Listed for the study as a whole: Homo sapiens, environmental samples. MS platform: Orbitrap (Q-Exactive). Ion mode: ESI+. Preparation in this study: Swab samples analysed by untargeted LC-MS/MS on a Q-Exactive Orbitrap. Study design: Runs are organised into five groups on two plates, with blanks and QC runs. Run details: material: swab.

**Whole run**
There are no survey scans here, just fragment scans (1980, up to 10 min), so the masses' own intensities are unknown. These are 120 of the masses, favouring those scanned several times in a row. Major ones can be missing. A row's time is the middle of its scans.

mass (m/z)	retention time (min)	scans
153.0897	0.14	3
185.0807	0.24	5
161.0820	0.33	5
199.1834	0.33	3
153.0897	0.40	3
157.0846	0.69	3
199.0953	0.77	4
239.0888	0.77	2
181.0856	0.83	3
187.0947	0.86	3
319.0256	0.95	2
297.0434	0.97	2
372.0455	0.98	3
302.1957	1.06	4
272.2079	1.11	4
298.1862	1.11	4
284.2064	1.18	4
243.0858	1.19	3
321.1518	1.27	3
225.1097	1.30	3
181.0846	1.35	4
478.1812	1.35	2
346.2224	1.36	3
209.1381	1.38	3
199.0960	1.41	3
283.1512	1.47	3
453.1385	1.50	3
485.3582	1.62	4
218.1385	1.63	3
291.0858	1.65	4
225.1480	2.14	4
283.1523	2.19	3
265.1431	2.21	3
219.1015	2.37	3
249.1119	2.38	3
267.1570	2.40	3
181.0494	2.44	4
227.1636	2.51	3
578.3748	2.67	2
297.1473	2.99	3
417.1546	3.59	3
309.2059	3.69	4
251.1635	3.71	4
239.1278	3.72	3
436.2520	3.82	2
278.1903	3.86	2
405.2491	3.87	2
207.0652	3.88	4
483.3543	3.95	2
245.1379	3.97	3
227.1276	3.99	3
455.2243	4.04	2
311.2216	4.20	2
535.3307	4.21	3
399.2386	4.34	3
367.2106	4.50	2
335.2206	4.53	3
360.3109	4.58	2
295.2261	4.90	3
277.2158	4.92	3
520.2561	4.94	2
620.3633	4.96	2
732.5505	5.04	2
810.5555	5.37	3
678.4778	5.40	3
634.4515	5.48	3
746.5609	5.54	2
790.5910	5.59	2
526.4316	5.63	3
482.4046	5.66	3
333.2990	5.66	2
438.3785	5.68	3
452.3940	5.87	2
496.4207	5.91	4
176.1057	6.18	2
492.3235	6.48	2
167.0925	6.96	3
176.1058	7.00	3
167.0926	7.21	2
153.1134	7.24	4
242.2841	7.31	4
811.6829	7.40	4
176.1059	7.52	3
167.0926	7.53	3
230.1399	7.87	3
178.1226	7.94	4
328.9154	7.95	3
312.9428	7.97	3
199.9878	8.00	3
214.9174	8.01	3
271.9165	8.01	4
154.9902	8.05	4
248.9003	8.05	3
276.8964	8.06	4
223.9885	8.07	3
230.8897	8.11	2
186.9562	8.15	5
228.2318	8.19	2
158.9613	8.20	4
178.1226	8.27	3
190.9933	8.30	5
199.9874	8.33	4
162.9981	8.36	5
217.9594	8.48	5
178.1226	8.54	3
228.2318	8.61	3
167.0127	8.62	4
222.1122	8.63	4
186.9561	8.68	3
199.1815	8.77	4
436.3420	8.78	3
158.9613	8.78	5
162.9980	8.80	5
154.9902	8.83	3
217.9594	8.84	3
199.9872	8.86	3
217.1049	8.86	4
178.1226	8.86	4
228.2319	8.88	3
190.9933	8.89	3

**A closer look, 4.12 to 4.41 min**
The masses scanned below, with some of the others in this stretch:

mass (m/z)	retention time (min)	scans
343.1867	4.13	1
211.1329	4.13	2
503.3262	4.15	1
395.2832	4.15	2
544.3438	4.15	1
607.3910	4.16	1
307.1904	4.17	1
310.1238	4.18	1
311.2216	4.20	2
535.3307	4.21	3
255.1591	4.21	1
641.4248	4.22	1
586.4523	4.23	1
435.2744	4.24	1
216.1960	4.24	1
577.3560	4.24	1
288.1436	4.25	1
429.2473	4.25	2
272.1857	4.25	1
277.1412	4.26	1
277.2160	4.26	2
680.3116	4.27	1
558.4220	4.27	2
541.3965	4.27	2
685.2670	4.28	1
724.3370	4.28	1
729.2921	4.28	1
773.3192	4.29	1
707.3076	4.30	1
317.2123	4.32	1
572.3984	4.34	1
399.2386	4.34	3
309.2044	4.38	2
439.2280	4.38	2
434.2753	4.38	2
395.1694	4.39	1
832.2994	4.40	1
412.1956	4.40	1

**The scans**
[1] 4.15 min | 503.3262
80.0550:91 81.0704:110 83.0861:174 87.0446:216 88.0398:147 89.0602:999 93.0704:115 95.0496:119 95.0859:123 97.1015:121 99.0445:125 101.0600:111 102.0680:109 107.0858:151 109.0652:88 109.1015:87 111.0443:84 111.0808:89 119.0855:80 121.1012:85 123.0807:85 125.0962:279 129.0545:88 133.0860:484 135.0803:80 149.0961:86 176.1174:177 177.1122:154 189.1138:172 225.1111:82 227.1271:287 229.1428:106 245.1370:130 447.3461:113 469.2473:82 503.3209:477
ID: Small ions: 149.0961 C10H13O+, 135.0803 C9H11O+, 129.0545 C6H9O3+, 125.0962 C8H13O+, 123.0807 C8H11O+, 121.1012 C9H13+, 119.0855 C9H11+, 111.0808 C7H11O+, 111.0443 C6H7O2+, 109.1015 C8H13+, 109.0652 C7H9O+, 107.0858 C8H11+, 101.0600 C5H9O2+, 99.0445 C5H7O2+, 97.1015 C7H13+, 95.0859 C7H11+, 95.0496 C6H7O+, 93.0704 C7H9+, 89.0602 C4H9O2+, 88.0398 C3H6NO2+, 87.0446 C4H7O2+, 83.0861 C6H11+, 81.0704 C6H9+. No formula scored well. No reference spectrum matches.

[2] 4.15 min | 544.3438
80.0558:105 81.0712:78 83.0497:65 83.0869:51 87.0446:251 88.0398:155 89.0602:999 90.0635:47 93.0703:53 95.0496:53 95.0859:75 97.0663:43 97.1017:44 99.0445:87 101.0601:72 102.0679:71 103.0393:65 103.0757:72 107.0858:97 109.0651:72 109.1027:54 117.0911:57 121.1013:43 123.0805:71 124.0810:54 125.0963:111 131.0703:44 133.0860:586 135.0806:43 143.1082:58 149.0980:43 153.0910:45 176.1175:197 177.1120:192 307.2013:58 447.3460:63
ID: Small ions: 125.0963 C8H13O+, 123.0805 C8H11O+, 117.0911 C6H13O2+, 109.0651 C7H9O+, 107.0858 C8H11+, 103.0757 C5H11O2+, 103.0393 C4H7O3+, 101.0601 C5H9O2+, 99.0445 C5H7O2+, 95.0859 C7H11+, 95.0496 C6H7O+, 93.0703 C7H9+, 89.0602 C4H9O2+, 88.0398 C3H6NO2+, 87.0446 C4H7O2+, 83.0497 C5H7O+. No formula scored well. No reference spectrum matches.

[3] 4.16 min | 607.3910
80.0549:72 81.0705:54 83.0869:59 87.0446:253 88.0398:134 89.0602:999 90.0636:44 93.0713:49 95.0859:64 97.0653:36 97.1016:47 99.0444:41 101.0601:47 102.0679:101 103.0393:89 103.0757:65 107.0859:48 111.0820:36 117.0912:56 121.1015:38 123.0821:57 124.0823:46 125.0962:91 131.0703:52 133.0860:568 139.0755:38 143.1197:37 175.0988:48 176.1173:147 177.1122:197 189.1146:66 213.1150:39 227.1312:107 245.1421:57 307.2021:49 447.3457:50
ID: Small ions: 131.0703 C6H11O3+, 125.0962 C8H13O+, 117.0912 C6H13O2+, 103.0757 C5H11O2+, 103.0393 C4H7O3+, 95.0859 C7H11+, 89.0602 C4H9O2+, 88.0398 C3H6NO2+, 87.0446 C4H7O2+, 81.0705 C6H9+. No formula scored well. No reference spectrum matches.

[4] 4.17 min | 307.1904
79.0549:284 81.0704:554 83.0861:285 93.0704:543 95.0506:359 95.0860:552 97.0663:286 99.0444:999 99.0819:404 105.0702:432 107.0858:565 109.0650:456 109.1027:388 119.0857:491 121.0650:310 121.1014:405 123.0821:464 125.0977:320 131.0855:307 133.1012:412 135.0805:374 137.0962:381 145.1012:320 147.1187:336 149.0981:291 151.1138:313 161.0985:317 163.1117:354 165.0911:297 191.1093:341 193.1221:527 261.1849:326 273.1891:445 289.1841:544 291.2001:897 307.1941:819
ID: Precursor loses CH2O2 to 261.1849. Small ions: 163.1117 C11H15O+, 145.1012 C11H13+, 137.0962 C9H13O+, 135.0805 C9H11O+, 131.0855 C10H11+, 121.1014 C9H13+, 121.0650 C8H9O+, 119.0857 C9H11+, 109.0650 C7H9O+, 107.0858 C8H11+, 105.0702 C8H9+, 99.0444 C5H7O2+, 95.0860 C7H11+, 93.0704 C7H9+, 83.0861 C6H11+, 81.0704 C6H9+, 79.0549 C6H7+. No formula scored well. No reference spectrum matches.

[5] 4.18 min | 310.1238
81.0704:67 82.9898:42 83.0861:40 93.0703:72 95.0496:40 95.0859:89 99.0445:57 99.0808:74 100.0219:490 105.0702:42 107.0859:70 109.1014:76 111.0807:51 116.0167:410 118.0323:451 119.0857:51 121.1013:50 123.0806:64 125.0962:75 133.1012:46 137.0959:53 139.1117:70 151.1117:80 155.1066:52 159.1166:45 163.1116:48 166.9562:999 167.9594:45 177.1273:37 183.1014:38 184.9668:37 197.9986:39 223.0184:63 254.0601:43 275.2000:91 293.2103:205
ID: Small ions: 155.1066 C9H15O2+, 151.1117 C10H15O+, 139.1117 C9H15O+, 137.0959 C9H13O+, 125.0962 C8H13O+, 123.0806 C8H11O+, 119.0857 C9H11+, 111.0807 C7H11O+, 109.1014 C8H13+, 107.0859 C8H11+, 99.0808 C6H11O+, 99.0445 C5H7O2+, 95.0859 C7H11+, 93.0703 C7H9+, 81.0704 C6H9+. No formula scored well. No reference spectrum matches.

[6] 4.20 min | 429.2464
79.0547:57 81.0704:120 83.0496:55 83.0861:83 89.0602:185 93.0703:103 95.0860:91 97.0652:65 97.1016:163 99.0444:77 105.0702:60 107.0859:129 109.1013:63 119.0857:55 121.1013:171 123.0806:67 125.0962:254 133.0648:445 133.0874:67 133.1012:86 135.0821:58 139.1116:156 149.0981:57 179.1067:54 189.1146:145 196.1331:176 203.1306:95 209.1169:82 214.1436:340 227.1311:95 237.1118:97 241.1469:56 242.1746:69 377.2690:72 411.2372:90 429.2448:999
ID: Precursor loses H2O to 411.2372. Small ions: 139.1116 C9H15O+, 125.0962 C8H13O+, 123.0806 C8H11O+, 121.1013 C9H13+, 119.0857 C9H11+, 109.1013 C8H13+, 107.0859 C8H11+, 105.0702 C8H9+, 99.0444 C5H7O2+, 97.1016 C7H13+, 97.0652 C6H9O+, 95.0860 C7H11+, 93.0703 C7H9+, 89.0602 C4H9O2+, 83.0861 C6H11+, 83.0496 C5H7O+, 81.0704 C6H9+, 79.0547 C6H7+. No formula scored well. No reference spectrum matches.

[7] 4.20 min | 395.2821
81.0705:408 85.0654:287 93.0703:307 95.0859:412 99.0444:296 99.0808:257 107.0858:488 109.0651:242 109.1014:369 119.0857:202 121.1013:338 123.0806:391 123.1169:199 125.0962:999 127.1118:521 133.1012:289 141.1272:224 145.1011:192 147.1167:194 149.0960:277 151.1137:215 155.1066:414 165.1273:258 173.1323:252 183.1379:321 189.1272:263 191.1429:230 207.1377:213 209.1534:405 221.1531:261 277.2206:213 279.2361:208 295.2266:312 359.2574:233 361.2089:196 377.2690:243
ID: Small ions: 173.1323 C13H17+, 165.1273 C11H17O+, 155.1066 C9H15O2+, 149.0960 C10H13O+, 147.1167 C11H15+, 145.1011 C11H13+, 141.1272 C9H17O+, 127.1118 C8H15O+, 125.0962 C8H13O+, 123.1169 C9H15+, 123.0806 C8H11O+, 121.1013 C9H13+, 119.0857 C9H11+, 109.1014 C8H13+, 109.0651 C7H9O+, 107.0858 C8H11+, 99.0808 C6H11O+, 99.0444 C5H7O2+, 95.0859 C7H11+, 93.0703 C7H9+, 85.0654 C5H9O+, 81.0705 C6H9+. Candidate ion formulas, none certain: C20H43O5S+ 0.24. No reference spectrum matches.

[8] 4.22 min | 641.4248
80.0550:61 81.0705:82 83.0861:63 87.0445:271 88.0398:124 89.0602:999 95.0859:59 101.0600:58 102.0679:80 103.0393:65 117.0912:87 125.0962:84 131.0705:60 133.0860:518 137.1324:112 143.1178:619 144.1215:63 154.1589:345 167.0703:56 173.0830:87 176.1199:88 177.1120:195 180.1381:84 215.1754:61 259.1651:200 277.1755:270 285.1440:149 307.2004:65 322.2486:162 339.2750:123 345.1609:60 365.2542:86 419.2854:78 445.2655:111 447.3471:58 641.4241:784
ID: Small ions: 154.1589 C10H20N+, 143.1178 C7H15N2O+, 137.1324 C10H17+, 131.0705 C6H11O3+, 125.0962 C8H13O+, 117.0912 C6H13O2+, 103.0393 C4H7O3+, 101.0600 C5H9O2+, 95.0859 C7H11+, 89.0602 C4H9O2+, 88.0398 C3H6NO2+, 87.0445 C4H7O2+, 83.0861 C6H11+, 81.0705 C6H9+. No formula scored well. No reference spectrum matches.

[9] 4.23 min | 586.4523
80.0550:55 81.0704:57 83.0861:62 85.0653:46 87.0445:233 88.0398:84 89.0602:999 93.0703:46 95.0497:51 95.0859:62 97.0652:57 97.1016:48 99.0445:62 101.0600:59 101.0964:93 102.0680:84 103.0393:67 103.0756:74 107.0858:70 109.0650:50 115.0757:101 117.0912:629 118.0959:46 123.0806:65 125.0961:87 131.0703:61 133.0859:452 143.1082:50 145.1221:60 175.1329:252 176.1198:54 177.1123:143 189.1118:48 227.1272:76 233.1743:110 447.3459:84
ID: Ion C29H64NO10+, likely [M+NH4]+ of C29H60O10; structure open. Estimated probability 0.81. Class: Organooxygen compounds. A better scan would help confirm this.
Ranked candidates for C29H60O10 [M+NH4]+: CCOCC(C)OCC(C)OCC(C)OCC(C)OCC(C)OCC(C)OCC(C)OCC(C)OCC(C)O: 0.28; CCOC(C)COC(C)COC(C)COC(C)COC(C)COC(C)COC(C)COC(C)COC(C)CO: 0.22; none of these: 0.50
Fragment ions: 233.1743: C12H25O4+; 227.1272: C12H19O4+; 189.1118: C9H17O4+; 177.1123: C8H17O4+; 175.1329: C9H19O3+; 145.1221: C8H17O2+; 131.0703: C6H11O3+; 125.0961: C8H13O+; 123.0806: C8H11O+; 117.0912: C6H13O2+; 115.0757: C6H11O2+; 109.0650: C7H9O+; 107.0858: C8H11+; 103.0756: C5H11O2+; 103.0393: C4H7O3+; 101.0964: C6H13O+; 101.0600: C5H9O2+; 99.0445: C5H7O2+; 97.1016: C7H13+; 97.0652: C6H9O+; 95.0859: C7H11+; 95.0497: C6H7O+; 93.0703: C7H9+; 89.0602: C4H9O2+; 87.0445: C4H7O2+; 85.0653: C5H9O+; 83.0861: C6H11+; 81.0704: C6H9+

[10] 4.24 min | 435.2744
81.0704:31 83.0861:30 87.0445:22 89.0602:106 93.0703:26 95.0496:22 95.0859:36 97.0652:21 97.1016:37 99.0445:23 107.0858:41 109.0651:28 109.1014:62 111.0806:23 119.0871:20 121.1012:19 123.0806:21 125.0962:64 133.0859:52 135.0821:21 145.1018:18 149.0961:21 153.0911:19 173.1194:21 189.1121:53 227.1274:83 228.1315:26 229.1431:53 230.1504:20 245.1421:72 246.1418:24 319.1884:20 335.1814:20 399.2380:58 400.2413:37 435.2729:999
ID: Small ions: 149.0961 C10H13O+, 145.1018 C11H13+, 125.0962 C8H13O+, 123.0806 C8H11O+, 121.1012 C9H13+, 111.0806 C7H11O+, 109.1014 C8H13+, 109.0651 C7H9O+, 107.0858 C8H11+, 99.0445 C5H7O2+, 97.1016 C7H13+, 97.0652 C6H9O+, 95.0859 C7H11+, 95.0496 C6H7O+, 93.0703 C7H9+, 89.0602 C4H9O2+, 87.0445 C4H7O2+, 83.0861 C6H11+, 81.0704 C6H9+. No formula scored well. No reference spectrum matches.

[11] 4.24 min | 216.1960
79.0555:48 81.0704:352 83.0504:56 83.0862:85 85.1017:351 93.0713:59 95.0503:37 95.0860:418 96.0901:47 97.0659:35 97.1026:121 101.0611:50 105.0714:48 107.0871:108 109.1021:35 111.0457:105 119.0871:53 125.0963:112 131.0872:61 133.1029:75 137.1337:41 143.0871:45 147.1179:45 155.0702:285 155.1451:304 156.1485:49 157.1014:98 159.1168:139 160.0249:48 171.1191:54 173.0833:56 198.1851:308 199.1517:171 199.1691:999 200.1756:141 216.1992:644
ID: Precursor loses NH3 to 199.1691, H2O to 198.1851. Candidate ion formulas, none certain: C12H26NO2+ 0.89. If C12H26NO2+: peaks explained: 199.1691 C12H23O2+, 198.1851 C12H24NO+, 95.0860 C7H11+, 85.1017 C6H13+, 83.0862 C6H11+, 81.0704 C6H9+. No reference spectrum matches.

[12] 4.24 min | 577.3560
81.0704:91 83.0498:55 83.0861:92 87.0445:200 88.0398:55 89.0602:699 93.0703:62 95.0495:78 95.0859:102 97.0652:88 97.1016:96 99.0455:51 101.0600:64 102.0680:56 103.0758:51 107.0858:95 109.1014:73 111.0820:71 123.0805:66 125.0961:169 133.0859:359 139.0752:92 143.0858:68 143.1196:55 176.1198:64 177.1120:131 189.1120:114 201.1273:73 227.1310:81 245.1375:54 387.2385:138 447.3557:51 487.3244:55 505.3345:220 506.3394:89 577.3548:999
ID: Ion formula probably C40H46N2Na+. Another ion of the same compound would help confirm this. Some main peaks are unassigned, so the spectrum may be mixed.

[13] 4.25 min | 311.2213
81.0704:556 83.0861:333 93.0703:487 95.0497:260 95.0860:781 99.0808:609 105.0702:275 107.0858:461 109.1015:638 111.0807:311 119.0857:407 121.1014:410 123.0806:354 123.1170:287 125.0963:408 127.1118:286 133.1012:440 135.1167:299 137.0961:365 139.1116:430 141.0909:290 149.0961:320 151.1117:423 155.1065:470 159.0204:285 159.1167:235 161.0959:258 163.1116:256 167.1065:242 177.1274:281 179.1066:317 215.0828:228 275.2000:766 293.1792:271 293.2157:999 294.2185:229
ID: The ion is C18H31O4+. Estimated probability 1.00.
Fragment ions: 275.2000: C18H27O2+ loss of 2 H2O; 179.1066: C11H15O2+; 177.1274: C12H17O+; 167.1065: C10H15O2+; 163.1116: C11H15O+; 161.0959: C11H13O+; 159.1167: C12H15+; 155.1065: C9H15O2+; 151.1117: C10H15O+; 149.0961: C10H13O+; 141.0909: C8H13O2+; 139.1116: C9H15O+; 137.0961: C9H13O+; 135.1167: C10H15+; 127.1118: C8H15O+; 125.0963: C8H13O+; 123.1170: C9H15+; 123.0806: C8H11O+; 121.1014: C9H13+; 119.0857: C9H11+; 111.0807: C7H11O+; 109.1015: C8H13+; 107.0858: C8H11+; 105.0702: C8H9+; 99.0808: C6H11O+; 95.0860: C7H11+; 95.0497: C6H7O+; 93.0703: C7H9+; 83.0861: C6H11+; 81.0704: C6H9+

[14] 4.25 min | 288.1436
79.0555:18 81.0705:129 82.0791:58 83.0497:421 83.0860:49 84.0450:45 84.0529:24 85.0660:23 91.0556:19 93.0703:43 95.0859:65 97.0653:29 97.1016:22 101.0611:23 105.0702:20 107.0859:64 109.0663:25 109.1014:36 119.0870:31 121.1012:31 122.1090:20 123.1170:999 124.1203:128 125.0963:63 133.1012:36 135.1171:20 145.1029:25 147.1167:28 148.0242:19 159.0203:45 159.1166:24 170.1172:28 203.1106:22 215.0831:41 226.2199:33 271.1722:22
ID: Candidate ion formulas, none certain: C13H22NO6+ 0.68. If C13H22NO6+: fragments: 125.0963 C8H13O+, 123.1170 C9H15+, 107.0859 C8H11+, 95.0859 C7H11+, 93.0703 C7H9+, 83.0860 C6H11+, 83.0497 C5H7O+, 81.0705 C6H9+. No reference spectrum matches.

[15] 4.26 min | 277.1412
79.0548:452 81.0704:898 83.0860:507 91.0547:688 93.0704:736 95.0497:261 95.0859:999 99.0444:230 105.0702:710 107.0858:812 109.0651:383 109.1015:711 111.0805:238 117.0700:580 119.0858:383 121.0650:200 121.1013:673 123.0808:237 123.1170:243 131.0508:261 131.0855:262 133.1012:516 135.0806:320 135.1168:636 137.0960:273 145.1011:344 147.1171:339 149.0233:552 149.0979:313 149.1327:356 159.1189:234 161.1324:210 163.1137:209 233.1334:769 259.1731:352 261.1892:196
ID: Small ions: 161.1324 C12H17+, 149.1327 C11H17+, 147.1171 C11H15+, 137.0960 C9H13O+, 135.1168 C10H15+, 135.0806 C9H11O+, 123.1170 C9H15+, 123.0808 C8H11O+, 121.1013 C9H13+, 121.0650 C8H9O+, 119.0858 C9H11+, 111.0805 C7H11O+, 109.1015 C8H13+, 109.0651 C7H9O+, 107.0858 C8H11+, 105.0702 C8H9+, 99.0444 C5H7O2+, 95.0859 C7H11+, 95.0497 C6H7O+, 93.0704 C7H9+, 91.0547 C7H7+, 83.0860 C6H11+, 81.0704 C6H9+, 79.0548 C6H7+. No formula scored well. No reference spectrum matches.

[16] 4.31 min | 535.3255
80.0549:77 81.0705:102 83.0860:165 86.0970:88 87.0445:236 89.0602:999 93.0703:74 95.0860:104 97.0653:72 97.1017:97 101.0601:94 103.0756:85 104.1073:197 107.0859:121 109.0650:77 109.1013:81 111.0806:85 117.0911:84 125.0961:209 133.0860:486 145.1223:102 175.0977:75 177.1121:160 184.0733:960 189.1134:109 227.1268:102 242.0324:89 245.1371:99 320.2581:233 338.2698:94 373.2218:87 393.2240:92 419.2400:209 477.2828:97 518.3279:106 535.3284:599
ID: Small ions: 145.1223 C8H17O2+, 125.0961 C8H13O+, 117.0911 C6H13O2+, 111.0806 C7H11O+, 109.1013 C8H13+, 109.0650 C7H9O+, 107.0859 C8H11+, 104.1073 C5H14NO+, 103.0756 C5H11O2+, 101.0601 C5H9O2+, 97.1017 C7H13+, 97.0653 C6H9O+, 95.0860 C7H11+, 93.0703 C7H9+, 89.0602 C4H9O2+, 87.0445 C4H7O2+, 86.0970 C5H12N+, 83.0860 C6H11+, 81.0705 C6H9+. No formula scored well. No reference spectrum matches.

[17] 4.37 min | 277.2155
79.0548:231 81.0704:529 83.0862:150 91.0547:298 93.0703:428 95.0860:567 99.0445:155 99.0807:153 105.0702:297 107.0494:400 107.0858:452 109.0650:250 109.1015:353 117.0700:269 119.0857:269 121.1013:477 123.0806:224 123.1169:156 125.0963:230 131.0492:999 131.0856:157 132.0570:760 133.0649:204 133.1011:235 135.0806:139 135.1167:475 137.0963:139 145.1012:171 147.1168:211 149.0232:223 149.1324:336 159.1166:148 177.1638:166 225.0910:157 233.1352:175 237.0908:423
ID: Candidate ion formulas, none certain: C18H29O2+ 0.82. If C18H29O2+: fragment formulas: 177.1638 C13H21+, 159.1166 C12H15+, 149.1324 C11H17+, 147.1168 C11H15+, 145.1012 C11H13+, 137.0963 C9H13O+, 135.1167 C10H15+, 135.0806 C9H11O+, 133.0649 C9H9O+, 131.0856 C10H11+, 131.0492 C9H7O+, 125.0963 C8H13O+, 123.1169 C9H15+, 123.0806 C8H11O+, 121.1013 C9H13+, 119.0857 C9H11+, 117.0700 C9H9+, 109.1015 C8H13+, 109.0650 C7H9O+, 107.0858 C8H11+, 107.0494 C7H7O+, 105.0702 C8H9+, 99.0807 C6H11O+, 99.0445 C5H7O2+, 95.0860 C7H11+, 93.0703 C7H9+, 91.0547 C7H7+, 83.0862 C6H11+, 81.0704 C6H9+, 79.0548 C6H7+. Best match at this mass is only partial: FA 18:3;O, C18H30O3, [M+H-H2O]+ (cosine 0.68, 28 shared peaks). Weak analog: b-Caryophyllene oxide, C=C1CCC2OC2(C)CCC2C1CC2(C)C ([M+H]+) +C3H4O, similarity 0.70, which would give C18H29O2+.

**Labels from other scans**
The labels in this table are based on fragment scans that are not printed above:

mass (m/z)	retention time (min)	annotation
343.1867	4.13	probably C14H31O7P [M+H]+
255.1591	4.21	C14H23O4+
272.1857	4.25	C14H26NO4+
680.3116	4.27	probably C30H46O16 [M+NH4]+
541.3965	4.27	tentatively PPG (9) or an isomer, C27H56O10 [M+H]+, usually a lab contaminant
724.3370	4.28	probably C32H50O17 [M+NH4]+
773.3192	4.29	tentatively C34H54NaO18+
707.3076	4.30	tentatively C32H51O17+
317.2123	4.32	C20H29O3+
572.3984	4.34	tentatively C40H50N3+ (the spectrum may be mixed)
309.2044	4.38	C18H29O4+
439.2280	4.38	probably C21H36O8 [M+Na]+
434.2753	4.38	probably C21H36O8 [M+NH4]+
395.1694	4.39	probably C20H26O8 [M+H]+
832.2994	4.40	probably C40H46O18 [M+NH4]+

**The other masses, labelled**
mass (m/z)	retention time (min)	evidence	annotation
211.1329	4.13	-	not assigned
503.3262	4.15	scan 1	not assigned
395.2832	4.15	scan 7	not assigned
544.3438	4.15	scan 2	not assigned
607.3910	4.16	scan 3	not assigned
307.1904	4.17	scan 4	not assigned
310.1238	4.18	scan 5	not assigned
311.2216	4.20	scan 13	C18H31O4+
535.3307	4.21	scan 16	not assigned
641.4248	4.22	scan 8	not assigned
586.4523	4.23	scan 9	probably C29H60O10 [M+NH4]+
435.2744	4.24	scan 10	not assigned
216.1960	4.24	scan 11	not assigned
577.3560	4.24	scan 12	tentatively C40H46N2Na+ (the spectrum may be mixed)
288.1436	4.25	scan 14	not assigned
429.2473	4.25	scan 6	not assigned
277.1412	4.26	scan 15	not assigned
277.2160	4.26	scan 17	not assigned
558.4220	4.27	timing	probably [M+NH4]+ of the molecule that gives 541.3965 (tentatively PPG (9) or an isomer), usually a lab contaminant
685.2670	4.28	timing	probably [M+Na]+ of the molecule that gives 680.3116 (C30H46O16)
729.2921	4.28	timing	probably [M+Na]+ of the molecule that gives 724.3370 (C32H50O17)
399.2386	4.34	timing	probably [M+H-H2O]+ of the molecule that gives 434.2753 (C21H36O8)
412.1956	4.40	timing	probably [M+NH4]+ of the molecule that gives 395.1694 (C20H26O8)

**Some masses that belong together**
- At 4.27 min, 2 masses probably come from one molecule, C30H46O16: 680.3116 [M+NH4]+ and 685.2670 [M+Na]+.
- At 4.27 min, 2 masses probably come from one molecule, tentatively PPG (9) or an isomer (C27H56O10), usually a lab contaminant: 541.3965 [M+H]+ and 558.4220 [M+NH4]+.
- At 4.28 min, 2 masses probably come from one molecule, C32H50O17: 724.3370 [M+NH4]+ and 729.2921 [M+Na]+.
- At 4.38 min, 2 masses probably come from one molecule, C21H36O8: 434.2753 [M+NH4]+ and 399.2386 [M+H-H2O]+.
- At 4.39 min, 2 masses probably come from one molecule, C20H26O8: 395.1694 [M+H]+ and 412.1956 [M+NH4]+.